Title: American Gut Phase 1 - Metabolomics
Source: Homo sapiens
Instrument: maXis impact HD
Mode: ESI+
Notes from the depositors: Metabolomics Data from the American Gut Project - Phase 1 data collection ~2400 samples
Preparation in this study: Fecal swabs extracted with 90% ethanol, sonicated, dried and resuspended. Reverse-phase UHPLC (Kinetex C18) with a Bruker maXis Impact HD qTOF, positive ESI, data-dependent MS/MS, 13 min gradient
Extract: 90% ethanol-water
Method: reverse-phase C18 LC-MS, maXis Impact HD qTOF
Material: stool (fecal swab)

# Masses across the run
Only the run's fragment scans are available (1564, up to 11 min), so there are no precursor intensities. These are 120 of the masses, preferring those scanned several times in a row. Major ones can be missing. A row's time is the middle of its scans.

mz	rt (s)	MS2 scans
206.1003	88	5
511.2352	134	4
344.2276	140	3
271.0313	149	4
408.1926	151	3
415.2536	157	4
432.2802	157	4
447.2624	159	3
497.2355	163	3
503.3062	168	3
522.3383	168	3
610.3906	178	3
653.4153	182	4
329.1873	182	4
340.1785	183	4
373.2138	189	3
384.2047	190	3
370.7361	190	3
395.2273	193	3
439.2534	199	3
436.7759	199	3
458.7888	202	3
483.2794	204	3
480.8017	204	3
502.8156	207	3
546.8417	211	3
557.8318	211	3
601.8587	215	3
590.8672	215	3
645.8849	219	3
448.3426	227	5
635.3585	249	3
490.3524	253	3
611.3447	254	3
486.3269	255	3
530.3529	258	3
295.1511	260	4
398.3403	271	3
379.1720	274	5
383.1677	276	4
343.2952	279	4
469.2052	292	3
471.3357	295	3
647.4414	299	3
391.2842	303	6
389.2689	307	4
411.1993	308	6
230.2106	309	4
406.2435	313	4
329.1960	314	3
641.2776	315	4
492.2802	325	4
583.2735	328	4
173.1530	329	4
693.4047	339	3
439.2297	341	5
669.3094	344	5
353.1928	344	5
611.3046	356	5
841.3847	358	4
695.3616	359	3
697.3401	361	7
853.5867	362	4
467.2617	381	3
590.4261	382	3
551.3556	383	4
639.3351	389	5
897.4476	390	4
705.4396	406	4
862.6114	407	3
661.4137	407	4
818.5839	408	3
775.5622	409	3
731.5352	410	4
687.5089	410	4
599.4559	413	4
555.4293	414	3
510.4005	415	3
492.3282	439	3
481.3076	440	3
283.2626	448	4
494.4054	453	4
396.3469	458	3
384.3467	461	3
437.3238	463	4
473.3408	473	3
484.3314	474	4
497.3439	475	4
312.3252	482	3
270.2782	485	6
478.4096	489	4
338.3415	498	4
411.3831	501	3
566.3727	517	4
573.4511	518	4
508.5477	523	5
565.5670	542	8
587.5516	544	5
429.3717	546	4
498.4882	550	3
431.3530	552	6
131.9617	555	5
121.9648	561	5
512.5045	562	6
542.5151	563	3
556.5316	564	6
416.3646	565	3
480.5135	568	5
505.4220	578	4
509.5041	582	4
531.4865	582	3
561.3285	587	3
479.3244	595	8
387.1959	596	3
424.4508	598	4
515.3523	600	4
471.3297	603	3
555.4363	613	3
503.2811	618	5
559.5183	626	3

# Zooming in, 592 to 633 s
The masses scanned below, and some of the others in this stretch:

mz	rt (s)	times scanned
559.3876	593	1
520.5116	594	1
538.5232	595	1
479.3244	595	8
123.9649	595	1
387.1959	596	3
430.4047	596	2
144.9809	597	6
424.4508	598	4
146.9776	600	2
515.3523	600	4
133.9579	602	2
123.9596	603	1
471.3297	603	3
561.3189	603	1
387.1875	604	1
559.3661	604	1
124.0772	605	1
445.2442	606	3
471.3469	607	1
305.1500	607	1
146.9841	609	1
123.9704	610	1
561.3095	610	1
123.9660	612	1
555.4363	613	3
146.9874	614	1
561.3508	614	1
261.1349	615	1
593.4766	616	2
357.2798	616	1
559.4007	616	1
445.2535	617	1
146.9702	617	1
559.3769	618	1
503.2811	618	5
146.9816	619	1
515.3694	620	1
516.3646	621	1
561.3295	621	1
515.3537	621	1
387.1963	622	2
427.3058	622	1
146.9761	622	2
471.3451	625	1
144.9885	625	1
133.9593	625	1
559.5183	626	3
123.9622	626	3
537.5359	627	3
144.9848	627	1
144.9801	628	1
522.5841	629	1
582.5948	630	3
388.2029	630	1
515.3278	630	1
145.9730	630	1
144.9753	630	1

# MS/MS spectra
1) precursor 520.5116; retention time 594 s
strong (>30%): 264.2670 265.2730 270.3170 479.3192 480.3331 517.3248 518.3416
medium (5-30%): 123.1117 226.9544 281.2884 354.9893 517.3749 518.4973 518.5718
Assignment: Composition C34H66NO2+; not identified further. This scan alone may not settle the call. Some main peaks are unassigned, so the spectrum may be mixed.

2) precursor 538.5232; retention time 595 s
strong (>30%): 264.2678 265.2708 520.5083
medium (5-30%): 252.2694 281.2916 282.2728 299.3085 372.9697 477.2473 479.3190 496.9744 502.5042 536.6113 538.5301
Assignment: Losses from the precursor: H2O to 520.5083. No confident formula. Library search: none.

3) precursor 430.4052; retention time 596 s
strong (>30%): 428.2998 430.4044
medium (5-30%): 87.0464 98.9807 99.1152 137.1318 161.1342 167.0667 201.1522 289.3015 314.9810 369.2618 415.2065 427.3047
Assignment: Best ion formula, uncertain: C29H52NO+. This scan alone may not settle the call.

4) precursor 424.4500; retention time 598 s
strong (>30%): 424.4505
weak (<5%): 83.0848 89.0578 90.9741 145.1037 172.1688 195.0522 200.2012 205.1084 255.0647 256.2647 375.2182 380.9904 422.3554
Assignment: Best ion formula, uncertain: C28H58NO+. This scan alone may not settle the call.

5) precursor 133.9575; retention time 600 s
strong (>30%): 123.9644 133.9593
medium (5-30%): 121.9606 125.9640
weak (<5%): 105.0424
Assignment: Reads as inorganic or metal-containing ion.

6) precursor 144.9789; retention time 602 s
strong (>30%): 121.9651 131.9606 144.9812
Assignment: Reads as inorganic or metal-containing ion. This scan alone may not settle the call.

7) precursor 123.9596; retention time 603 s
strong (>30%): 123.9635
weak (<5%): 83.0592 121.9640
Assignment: Reads as inorganic or metal-containing ion. This scan alone may not settle the call.

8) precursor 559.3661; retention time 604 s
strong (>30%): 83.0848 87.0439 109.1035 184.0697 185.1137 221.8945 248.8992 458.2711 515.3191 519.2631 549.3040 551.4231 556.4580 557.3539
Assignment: Small ions: 87.0439 C4H7O2+, 83.0848 C6H11+. No confident formula. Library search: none.

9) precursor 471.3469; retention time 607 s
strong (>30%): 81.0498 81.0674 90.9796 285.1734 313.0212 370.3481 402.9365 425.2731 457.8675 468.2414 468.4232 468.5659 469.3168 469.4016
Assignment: Best ion formula, uncertain: C30H47O4+. This scan alone may not settle the call.

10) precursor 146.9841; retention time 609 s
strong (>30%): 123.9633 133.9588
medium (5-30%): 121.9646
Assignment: Reads as inorganic or metal-containing ion.

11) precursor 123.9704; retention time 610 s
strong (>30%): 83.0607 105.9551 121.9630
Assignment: Reads as inorganic or metal-containing ion.

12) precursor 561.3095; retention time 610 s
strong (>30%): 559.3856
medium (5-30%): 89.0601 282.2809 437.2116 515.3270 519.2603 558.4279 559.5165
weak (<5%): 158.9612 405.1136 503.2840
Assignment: Losses from the precursor: C3H6 to 519.2603. Small ions: 89.0601 C4H9O2+. No confident formula. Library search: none.

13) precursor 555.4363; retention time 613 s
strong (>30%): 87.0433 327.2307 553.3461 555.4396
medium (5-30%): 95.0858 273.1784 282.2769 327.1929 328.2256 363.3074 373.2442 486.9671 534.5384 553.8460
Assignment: Small ions: 95.0858 C7H11+, 87.0433 C4H7O2+. No confident formula. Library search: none.

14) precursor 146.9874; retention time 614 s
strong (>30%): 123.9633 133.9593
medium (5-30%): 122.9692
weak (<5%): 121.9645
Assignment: Reads as inorganic or metal-containing ion.

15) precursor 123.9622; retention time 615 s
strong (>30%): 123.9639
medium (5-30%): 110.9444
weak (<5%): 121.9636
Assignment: Reads as inorganic or metal-containing ion. This scan alone may not settle the call.

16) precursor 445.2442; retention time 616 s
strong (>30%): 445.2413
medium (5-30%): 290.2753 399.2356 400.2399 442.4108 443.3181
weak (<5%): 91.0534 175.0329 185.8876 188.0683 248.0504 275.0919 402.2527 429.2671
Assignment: Losses from the precursor: CH2O2 to 399.2356. Small ions: 91.0534 C7H7+. No confident formula. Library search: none.

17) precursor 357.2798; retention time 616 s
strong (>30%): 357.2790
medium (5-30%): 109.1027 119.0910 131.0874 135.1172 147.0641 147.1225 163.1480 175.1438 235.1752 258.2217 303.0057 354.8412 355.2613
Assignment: Composition C24H37O2+; not identified further. This scan alone may not settle the call.

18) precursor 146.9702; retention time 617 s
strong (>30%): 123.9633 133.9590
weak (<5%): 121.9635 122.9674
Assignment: Reads as inorganic or metal-containing ion.

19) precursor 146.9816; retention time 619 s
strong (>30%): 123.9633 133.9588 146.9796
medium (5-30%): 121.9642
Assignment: Reads as inorganic or metal-containing ion.

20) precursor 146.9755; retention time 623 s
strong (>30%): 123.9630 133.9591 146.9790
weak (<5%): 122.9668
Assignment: Reads as inorganic or metal-containing ion.

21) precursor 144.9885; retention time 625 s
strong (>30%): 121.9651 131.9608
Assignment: Reads as inorganic or metal-containing ion.

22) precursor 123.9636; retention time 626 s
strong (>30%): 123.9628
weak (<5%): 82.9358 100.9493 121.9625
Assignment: Reads as inorganic or metal-containing ion.

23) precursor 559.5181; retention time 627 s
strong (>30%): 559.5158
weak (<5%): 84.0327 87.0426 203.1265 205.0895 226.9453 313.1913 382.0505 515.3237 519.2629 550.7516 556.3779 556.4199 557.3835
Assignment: Best ion formula, uncertain: C34H68N2NaO2+. This ion alone may not settle the call.

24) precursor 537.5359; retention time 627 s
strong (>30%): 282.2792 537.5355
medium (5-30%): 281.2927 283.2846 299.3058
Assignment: Tentatively N-[2-(hexadecanoylamino)ethyl]hexadecanamide, CCCCCCCCCCCCCCCC(=O)NCCNC(=O)CCCCCCCCCCCCCCC or a related isomer (C34H68N2O2, [M+H]+). Likely class: Fatty Acyls. This scan alone may not settle the call.
Peaks:
- 281.2927 C18H37N2+
- 282.2792 C18H36NO+
- 537.5355 C34H69N2O2+ precursor

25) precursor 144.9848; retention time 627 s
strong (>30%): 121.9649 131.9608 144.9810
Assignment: Likely chromium adduct ion: CrC2H7NO3+.

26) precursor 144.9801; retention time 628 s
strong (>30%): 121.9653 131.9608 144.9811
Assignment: Reads as inorganic or metal-containing ion.

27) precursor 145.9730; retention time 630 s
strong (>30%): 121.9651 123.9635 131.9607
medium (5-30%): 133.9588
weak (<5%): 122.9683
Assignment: Reads as inorganic or metal-containing ion.

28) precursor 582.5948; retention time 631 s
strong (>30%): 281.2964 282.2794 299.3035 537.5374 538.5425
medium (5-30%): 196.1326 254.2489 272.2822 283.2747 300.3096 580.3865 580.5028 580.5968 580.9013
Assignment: Best ion formula, uncertain: C36H76N3O2+. This scan alone may not settle the call.

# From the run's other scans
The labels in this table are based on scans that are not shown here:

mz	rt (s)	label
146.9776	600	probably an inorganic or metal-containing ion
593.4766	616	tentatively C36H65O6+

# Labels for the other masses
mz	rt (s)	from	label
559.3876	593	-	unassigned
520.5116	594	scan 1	probably C34H66NO2+ (the spectrum may be mixed)
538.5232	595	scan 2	unassigned
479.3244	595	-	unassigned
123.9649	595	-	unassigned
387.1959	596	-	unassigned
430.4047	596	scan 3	tentatively C29H52NO+
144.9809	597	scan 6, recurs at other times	probably an inorganic or metal-containing ion (perhaps background, or a peak's tail)
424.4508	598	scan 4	tentatively C28H58NO+
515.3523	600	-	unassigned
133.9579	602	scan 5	probably an inorganic or metal-containing ion
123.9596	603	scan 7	probably an inorganic or metal-containing ion
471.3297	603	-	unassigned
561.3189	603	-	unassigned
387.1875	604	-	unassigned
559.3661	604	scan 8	unassigned
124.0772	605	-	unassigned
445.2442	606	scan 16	unassigned
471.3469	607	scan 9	tentatively C30H47O4+
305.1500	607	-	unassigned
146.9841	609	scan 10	probably an inorganic or metal-containing ion
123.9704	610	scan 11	probably an inorganic or metal-containing ion
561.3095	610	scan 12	unassigned
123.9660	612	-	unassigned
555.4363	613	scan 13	unassigned
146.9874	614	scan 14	probably an inorganic or metal-containing ion
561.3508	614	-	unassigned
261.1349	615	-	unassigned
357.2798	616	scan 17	probably C24H37O2+
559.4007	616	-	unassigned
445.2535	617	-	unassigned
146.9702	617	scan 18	probably an inorganic or metal-containing ion
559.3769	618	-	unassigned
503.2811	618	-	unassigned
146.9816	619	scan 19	probably an inorganic or metal-containing ion
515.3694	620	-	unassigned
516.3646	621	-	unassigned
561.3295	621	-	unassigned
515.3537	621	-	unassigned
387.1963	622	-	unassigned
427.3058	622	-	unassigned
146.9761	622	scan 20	probably an inorganic or metal-containing ion
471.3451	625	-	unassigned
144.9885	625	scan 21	probably an inorganic or metal-containing ion
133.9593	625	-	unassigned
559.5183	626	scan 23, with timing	probably [M+Na]+ of the molecule that gives 537.5359 (tentatively N-[2-(hexadecanoylamino)ethyl]hexadecanamide or an isomer), usually a lab contaminant
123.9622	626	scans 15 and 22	probably an inorganic or metal-containing ion
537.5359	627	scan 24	tentatively N-[2-(hexadecanoylamino)ethyl]hexadecanamide or an isomer, C34H68N2O2 [M+H]+, usually a lab contaminant
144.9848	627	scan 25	probably a chromium adduct ion
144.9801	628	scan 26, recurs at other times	probably an inorganic or metal-containing ion (perhaps background, or a peak's tail)
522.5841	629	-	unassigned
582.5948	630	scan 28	tentatively C36H76N3O2+
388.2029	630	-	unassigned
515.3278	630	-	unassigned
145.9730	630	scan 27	probably an inorganic or metal-containing ion
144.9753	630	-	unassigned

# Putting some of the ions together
- At 627 s, 2 masses probably come from one molecule, tentatively N-[2-(hexadecanoylamino)ethyl]hexadecanamide or an isomer (C34H68N2O2), usually a lab contaminant: 537.5359 [M+H]+ and 559.5183 [M+Na]+.